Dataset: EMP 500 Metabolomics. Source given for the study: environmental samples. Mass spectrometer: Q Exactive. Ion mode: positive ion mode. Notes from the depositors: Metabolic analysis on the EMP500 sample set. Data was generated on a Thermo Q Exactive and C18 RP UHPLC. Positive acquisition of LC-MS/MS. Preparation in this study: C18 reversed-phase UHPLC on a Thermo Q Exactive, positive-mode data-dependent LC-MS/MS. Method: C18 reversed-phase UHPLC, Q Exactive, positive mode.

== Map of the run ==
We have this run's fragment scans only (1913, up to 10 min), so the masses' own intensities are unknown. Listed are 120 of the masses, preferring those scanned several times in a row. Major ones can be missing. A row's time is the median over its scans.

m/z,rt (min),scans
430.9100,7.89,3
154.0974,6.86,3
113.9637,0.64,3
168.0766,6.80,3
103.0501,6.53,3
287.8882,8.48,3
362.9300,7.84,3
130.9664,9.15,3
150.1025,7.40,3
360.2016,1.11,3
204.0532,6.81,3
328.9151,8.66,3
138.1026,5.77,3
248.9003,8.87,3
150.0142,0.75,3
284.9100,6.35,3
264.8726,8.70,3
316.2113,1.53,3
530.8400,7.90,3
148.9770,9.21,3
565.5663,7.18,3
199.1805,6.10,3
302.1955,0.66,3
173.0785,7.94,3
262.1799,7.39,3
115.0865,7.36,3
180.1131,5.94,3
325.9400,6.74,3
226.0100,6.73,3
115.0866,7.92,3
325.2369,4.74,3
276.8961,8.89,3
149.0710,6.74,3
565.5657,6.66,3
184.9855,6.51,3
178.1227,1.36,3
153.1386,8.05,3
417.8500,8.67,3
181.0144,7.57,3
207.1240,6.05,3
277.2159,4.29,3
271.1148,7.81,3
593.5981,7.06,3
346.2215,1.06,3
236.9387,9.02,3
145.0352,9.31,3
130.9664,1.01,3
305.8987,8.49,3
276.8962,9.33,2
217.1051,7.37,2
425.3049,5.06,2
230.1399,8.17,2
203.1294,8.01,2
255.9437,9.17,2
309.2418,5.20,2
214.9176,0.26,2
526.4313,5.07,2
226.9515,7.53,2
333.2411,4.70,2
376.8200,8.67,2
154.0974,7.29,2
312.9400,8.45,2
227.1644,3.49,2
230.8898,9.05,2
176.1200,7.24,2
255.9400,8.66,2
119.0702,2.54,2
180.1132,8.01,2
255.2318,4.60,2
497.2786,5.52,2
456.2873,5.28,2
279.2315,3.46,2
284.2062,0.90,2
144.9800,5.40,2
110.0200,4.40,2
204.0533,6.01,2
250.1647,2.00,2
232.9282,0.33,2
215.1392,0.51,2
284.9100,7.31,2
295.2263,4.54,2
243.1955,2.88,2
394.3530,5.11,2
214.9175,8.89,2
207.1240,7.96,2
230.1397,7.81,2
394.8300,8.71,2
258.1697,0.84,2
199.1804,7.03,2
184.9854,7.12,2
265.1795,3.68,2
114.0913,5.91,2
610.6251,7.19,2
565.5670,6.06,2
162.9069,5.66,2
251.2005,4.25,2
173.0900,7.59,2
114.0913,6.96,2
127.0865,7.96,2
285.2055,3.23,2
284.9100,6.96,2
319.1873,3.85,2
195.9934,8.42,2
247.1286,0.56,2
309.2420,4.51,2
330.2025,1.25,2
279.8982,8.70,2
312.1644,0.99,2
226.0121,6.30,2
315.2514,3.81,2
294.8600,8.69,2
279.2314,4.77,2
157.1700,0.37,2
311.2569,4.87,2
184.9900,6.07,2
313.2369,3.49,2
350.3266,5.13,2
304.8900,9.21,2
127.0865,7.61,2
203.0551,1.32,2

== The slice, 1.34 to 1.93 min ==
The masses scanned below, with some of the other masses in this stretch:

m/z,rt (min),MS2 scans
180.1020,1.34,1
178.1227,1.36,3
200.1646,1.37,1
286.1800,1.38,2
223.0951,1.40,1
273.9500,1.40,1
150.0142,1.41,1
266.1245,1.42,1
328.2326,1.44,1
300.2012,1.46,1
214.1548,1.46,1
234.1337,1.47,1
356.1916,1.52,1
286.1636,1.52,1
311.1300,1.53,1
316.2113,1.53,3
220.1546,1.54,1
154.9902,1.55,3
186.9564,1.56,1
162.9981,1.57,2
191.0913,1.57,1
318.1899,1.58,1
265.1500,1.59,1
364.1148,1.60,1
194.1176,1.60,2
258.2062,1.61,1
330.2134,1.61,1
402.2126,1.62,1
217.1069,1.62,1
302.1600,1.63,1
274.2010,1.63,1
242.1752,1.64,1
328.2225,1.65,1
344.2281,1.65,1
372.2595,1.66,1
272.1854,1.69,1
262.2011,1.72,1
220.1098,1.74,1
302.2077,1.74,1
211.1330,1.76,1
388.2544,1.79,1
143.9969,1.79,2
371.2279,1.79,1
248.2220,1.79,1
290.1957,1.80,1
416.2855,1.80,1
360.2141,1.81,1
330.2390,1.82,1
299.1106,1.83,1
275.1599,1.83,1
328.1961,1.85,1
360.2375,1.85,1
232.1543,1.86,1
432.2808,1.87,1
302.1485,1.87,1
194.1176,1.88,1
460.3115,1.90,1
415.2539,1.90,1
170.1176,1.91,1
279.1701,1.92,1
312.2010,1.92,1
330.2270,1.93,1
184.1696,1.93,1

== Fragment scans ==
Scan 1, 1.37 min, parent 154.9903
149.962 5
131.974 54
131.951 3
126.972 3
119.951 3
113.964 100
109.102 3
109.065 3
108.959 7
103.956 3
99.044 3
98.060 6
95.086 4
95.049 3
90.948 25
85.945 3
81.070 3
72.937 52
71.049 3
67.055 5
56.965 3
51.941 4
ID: Likely inorganic or metal-containing ion. Estimated probability 0.80.

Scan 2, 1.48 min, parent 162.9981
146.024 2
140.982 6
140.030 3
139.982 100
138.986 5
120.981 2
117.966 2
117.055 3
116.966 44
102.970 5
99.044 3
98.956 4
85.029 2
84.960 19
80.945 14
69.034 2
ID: Likely inorganic or metal-containing ion. A better scan would help confirm this. Estimated probability 0.77.

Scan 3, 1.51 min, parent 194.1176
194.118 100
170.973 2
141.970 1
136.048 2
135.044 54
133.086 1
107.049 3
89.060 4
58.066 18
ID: Losses from the precursor: C3H9N to 135.044. Peaks explained: 135.044 C8H7O2+, 107.049 C7H7O+, 58.066 C3H8N+. Ion C11H16NO2+, likely [M]+ of C11H16NO2; structure open. Estimated probability 0.87.
Ranked candidates for C11H16NO2 [M]+:
- 57% (4-carboxyphenyl)methyl-trimethylazanium, C[N+](C)(C)Cc1ccc(C(=O)O)cc1
- 6% (3-carboxyphenyl)methyl-trimethylazanium, C[N+](C)(C)Cc1cccc(C(=O)O)c1
- 37% none of these

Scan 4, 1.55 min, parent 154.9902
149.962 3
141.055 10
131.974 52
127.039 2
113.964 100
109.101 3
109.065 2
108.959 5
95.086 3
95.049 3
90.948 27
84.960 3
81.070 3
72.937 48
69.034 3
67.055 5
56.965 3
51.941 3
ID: Likely inorganic or metal-containing ion. Estimated probability 0.80.

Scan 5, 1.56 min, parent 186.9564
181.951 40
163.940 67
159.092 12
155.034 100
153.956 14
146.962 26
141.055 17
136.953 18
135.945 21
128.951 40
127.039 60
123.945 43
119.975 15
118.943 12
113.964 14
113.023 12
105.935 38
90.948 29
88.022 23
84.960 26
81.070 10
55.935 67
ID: Probably not a sample metabolite as such: iron adduct ion, FeC4H5NO4+. Estimated probability 0.87.

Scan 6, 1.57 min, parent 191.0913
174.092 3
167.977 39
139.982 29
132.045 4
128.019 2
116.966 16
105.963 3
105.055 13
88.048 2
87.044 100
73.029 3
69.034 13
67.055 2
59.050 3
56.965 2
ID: Fragment formulas: 105.055 C4H9O3+, 87.044 C4H7O2+. Ion C8H15O5+, likely [M+H]+ of C8H14O5; structure open. Estimated probability 0.88.
Ranked candidates for C8H14O5 [M+H]+:
- 19% CC(O)CC(=O)OC(C)CC(=O)O
- 81% none of these

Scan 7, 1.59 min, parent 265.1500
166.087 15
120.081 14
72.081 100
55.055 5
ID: Fragments with one fitting formula: 120.081 C8H10N+, 72.081 C4H10N+, 55.055 C4H7+. Tentative formulas, best first: C9H21N4O5+, score 0.33.

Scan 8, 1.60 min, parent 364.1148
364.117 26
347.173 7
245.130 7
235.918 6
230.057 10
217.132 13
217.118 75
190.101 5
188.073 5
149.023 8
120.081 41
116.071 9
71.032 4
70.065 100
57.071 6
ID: Fragments with one fitting formula: 120.081 C8H10N+, 116.071 C5H10NO2+, 70.065 C4H8N+, 57.071 C4H9+. Possible markers: 120.081 (phenylalanine immonium), 70.065 (proline immonium).

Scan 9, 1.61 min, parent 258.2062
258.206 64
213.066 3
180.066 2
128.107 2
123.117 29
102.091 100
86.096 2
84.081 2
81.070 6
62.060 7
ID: Assigned ions: 123.117 C9H15+, 102.091 C5H12NO+, 62.060 C2H8NO+. Ion C14H28NO3+, likely [M+H]+ of C14H27NO3; structure open. Estimated probability 0.76.
Ranked candidates for C14H27NO3 [M+H]+:
- 6% CCC(=O)OC1CC(C)(C)N(CCO)C(C)(C)C1 (in silico)
- 6% CCOC(=O)C1CC(C)(C)N(CCO)C(C)(C)C1
- 88% none of these

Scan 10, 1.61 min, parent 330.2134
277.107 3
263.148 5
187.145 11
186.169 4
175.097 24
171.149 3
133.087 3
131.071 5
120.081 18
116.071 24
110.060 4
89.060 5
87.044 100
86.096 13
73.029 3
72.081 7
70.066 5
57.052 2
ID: Best ion formula, uncertain: C13H32NO8+. This ion alone may not settle the call. Estimated probability 0.64.

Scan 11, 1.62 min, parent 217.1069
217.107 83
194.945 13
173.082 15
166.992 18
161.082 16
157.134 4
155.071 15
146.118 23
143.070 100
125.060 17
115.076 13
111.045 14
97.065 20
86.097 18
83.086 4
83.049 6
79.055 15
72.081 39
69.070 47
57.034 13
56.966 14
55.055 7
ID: Fragments with one fitting formula: 143.070 C7H11O3+, 97.065 C6H9O+, 86.097 C5H12N+, 72.081 C4H10N+, 69.070 C5H9+. Possible markers: 86.097 (leucine or isoleucine immonium).

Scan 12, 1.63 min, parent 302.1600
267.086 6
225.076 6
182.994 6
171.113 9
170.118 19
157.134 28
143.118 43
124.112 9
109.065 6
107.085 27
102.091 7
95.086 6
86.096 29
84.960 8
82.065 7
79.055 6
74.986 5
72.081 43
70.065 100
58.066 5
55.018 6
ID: Losses from the precursor: C5H8O4 to 170.118. Best ion formula, uncertain: C14H24NO6+. This ion alone may not settle the call. Estimated probability 0.70.

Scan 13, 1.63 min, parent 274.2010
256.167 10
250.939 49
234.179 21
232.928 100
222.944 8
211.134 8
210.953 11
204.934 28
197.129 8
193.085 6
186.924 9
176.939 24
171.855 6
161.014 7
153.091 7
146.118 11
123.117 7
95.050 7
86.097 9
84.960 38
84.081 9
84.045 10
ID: Likely inorganic or metal-containing ion. Estimated probability 0.80.

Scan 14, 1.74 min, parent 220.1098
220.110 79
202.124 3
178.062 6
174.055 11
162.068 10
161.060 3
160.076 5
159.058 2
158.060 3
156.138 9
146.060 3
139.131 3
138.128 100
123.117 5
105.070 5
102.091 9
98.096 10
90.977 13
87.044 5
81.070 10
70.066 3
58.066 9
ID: Fragments with one fitting formula: 138.128 C9H16N+, 98.096 C6H12N+, 87.044 C4H7O2+, 81.070 C6H9+, 58.066 C3H8N+.

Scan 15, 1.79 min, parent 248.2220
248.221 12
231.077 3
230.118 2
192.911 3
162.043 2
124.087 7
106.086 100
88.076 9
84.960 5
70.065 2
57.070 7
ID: Peaks explained: 106.086 C4H12NO2+, 88.076 C4H10NO+. Ion C13H30NO3+, likely [M+H]+ of C13H29NO3; structure open. Estimated probability 0.81. Class: Organonitrogen compounds.

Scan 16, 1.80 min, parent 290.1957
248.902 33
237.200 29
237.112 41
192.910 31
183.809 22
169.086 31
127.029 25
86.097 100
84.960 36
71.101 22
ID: Best ion formula, uncertain: C14H28NO5+. A better scan would help confirm this.

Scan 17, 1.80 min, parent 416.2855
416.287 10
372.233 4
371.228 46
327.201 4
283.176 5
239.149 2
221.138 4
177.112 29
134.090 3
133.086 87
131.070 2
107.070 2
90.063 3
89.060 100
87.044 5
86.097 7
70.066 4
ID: Losses from the precursor: C2H7N to 371.228. Ion C18H42NO9+, likely [M+NH4]+ of C18H38O9; structure open. Estimated probability 0.84. Class: Organooxygen compounds.
Ranked candidates for C18H38O9 [M+NH4]+:
- 41% 3,6,9,12,15,18,21,24-octaoxahexacosan-1-ol, CCOCCOCCOCCOCCOCCOCCOCCOCCO
- 59% none of these

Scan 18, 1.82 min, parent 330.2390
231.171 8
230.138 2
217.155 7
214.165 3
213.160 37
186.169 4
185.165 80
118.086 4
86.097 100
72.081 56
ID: Fragments: 213.160 C11H21N2O2+, 185.165 C10H21N2O+, 86.097 C5H12N+, 72.081 C4H10N+. Ion C16H32N3O4+, likely [M+H]+ of C16H31N3O4; structure open. Estimated probability 1.00. Class: Polypeptides.
Ranked candidates for C16H31N3O4 [M+H]+:
- 11% Leu-Val-Val, CC(C)CC(N)C(=O)NC(C(=O)NC(C(=O)O)C(C)C)C(C)C
- 5% Ile-Val-Val, CCC(C)C(N)C(=O)NC(C(=O)NC(C(=O)O)C(C)C)C(C)C
- 5% Val-Ile-Val, CCC(C)C(NC(=O)C(N)C(C)C)C(=O)NC(C(=O)O)C(C)C
- 3% Val-Leu-Val, CC(C)CC(NC(=O)C(N)C(C)C)C(=O)NC(C(=O)O)C(C)C
- 76% none of these

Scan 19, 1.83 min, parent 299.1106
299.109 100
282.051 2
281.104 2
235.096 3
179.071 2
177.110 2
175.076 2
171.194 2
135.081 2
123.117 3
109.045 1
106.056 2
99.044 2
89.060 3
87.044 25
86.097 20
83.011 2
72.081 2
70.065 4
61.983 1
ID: Losses from the precursor: CH2O2 + H2O to 235.096. Fragments with one fitting formula: 123.117 C9H15+, 89.060 C4H9O2+, 87.044 C4H7O2+, 86.097 C5H12N+, 70.065 C4H8N+. Possible markers: 86.097 (leucine or isoleucine immonium).

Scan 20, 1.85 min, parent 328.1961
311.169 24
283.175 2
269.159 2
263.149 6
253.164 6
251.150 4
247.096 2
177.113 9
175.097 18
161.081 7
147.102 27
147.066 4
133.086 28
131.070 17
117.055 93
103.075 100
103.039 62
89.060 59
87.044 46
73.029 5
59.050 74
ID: Losses from the precursor: NH3 to 311.169. Assigned product ions: 117.055 C5H9O3+, 103.075 C5H11O2+, 59.050 C3H7O+. [M+NH4]+ of C13H26O8; best candidate, uncertain: COC(=O)COCCOCCOCCOCCOCCO. Estimated probability 0.66.
Ranked candidates for C13H26O8 [M+NH4]+:
- 66% COC(=O)COCCOCCOCCOCCOCCO
- 34% none of these

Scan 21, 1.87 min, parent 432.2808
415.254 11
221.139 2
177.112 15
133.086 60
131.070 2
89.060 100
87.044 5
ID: Losses from the precursor: NH3 to 415.254. Assigned product ions: 133.086 C6H13O3+, 89.060 C4H9O2+. [M+NH4]+ of C18H38O10, probably Nonaethylene glycol, OCCOCCOCCOCCOCCOCCOCCOCCOCCO. Estimated probability 0.88. Class: Organooxygen compounds.
Ranked candidates for C18H38O10 [M+NH4]+:
- 88% Nonaethylene glycol, OCCOCCOCCOCCOCCOCCOCCOCCOCCO
- 12% none of these

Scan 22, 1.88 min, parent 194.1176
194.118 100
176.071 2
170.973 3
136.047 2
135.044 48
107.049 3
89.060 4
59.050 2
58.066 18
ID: Losses from the precursor: C3H9N to 135.044. Fragment formulas: 135.044 C8H7O2+, 107.049 C7H7O+, 58.066 C3H8N+. Tentatively (4-carboxyphenyl)methyl-trimethylazanium, C[N+](C)(C)Cc1ccc(C(=O)O)cc1 or a related isomer (C11H16NO2, [M]+). Estimated probability 0.52.
Ranked candidates for C11H16NO2 [M]+:
- 30% (4-carboxyphenyl)methyl-trimethylazanium, C[N+](C)(C)Cc1ccc(C(=O)O)cc1
- 6% (3-carboxyphenyl)methyl-trimethylazanium, C[N+](C)(C)Cc1cccc(C(=O)O)c1
- 64% none of these

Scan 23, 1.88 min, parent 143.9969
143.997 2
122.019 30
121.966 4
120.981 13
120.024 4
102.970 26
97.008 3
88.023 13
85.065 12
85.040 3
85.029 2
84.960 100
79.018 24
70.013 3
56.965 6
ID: Likely inorganic or metal-containing ion. A better scan would help confirm this. Estimated probability 0.78.

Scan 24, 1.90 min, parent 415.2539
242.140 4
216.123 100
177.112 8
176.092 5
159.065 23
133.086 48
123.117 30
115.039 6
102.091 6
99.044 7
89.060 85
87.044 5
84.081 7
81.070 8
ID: Elutes with scan 21, and together they fit one molecule, C18H38O10, as [M+NH4]+ there and [M+H]+ here. That would make the ion C18H39O10+.

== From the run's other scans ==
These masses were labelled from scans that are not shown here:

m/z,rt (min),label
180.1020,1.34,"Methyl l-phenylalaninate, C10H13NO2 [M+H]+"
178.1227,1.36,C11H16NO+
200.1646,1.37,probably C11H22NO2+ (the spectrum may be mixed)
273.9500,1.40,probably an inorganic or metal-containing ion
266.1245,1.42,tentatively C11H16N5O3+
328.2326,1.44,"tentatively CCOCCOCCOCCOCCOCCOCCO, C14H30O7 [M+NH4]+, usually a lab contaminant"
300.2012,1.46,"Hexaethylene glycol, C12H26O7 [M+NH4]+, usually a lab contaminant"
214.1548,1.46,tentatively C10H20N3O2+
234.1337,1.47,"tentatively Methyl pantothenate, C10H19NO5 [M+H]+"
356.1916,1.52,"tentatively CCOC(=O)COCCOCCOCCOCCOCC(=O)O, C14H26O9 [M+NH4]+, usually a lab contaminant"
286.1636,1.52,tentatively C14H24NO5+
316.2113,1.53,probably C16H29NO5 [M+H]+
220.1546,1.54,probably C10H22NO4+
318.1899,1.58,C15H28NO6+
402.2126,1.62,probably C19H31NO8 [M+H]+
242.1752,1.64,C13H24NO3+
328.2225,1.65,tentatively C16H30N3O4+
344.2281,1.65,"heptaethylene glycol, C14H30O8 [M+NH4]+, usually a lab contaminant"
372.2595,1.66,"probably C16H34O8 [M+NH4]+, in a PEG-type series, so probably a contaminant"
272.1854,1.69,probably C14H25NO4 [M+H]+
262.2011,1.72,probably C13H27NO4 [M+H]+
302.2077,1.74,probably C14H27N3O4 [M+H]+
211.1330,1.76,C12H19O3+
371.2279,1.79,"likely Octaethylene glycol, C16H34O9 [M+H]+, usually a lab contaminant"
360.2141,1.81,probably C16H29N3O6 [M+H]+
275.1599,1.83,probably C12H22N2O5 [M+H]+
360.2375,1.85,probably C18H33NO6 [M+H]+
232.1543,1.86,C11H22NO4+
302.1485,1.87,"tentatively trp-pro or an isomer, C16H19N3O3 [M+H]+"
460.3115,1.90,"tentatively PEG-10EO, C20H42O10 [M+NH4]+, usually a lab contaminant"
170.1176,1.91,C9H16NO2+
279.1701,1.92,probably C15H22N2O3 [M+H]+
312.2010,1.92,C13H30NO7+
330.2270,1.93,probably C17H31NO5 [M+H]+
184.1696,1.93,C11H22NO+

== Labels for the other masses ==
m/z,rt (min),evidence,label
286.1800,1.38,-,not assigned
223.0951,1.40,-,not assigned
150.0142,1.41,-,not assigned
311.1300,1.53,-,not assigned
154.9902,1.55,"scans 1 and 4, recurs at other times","probably an inorganic or metal-containing ion (perhaps background, or a peak's tail)"
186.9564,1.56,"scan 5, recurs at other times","probably an iron adduct ion (perhaps background, or a peak's tail)"
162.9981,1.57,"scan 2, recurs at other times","probably an inorganic or metal-containing ion (perhaps background, or a peak's tail)"
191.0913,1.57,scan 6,probably C8H14O5 [M+H]+
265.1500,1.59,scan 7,not assigned
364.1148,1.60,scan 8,not assigned
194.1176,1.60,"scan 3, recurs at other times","probably C11H16NO2 [M]+ (perhaps background, or a peak's tail)"
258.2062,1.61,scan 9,probably C14H27NO3 [M+H]+
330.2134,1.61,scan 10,tentatively C13H32NO8+
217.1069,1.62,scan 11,not assigned
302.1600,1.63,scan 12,tentatively C14H24NO6+
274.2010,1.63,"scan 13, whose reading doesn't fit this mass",not assigned
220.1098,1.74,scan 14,not assigned
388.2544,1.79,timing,"probably [M+NH4]+ of the molecule that gives 371.2279 (likely Octaethylene glycol), usually a lab contaminant"
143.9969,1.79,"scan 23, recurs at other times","probably an inorganic or metal-containing ion (perhaps background, or a peak's tail)"
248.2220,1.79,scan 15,probably C13H29NO3 [M+H]+
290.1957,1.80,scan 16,tentatively C14H28NO5+
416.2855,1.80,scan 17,"probably C18H38O9 [M+NH4]+, in a PEG-type series, so probably a contaminant"
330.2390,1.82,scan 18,probably C16H31N3O4 [M+H]+
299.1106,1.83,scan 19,not assigned
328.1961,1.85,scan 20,"tentatively COC(=O)COCCOCCOCCOCCOCCO, C13H26O8 [M+NH4]+, usually a lab contaminant"
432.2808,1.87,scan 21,"likely Nonaethylene glycol, C18H38O10 [M+NH4]+, usually a lab contaminant"
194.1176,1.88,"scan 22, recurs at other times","tentatively (4-carboxyphenyl)methyl-trimethylazanium or an isomer, C11H16NO2 [M]+, usually a lab contaminant (perhaps background, or a peak's tail)"
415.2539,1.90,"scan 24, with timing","probably [M+H]+ of the molecule that gives 432.2808 (likely Nonaethylene glycol), usually a lab contaminant"

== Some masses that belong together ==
- At 1.79 min, 2 masses probably come from one molecule, likely Octaethylene glycol (C16H34O9), usually a lab contaminant: 371.2279 [M+H]+ and 388.2544 [M+NH4]+.
- At 1.87 min, 2 masses probably come from one molecule, likely Nonaethylene glycol (C18H38O10), usually a lab contaminant: 432.2808 [M+NH4]+ and 415.2539 [M+H]+.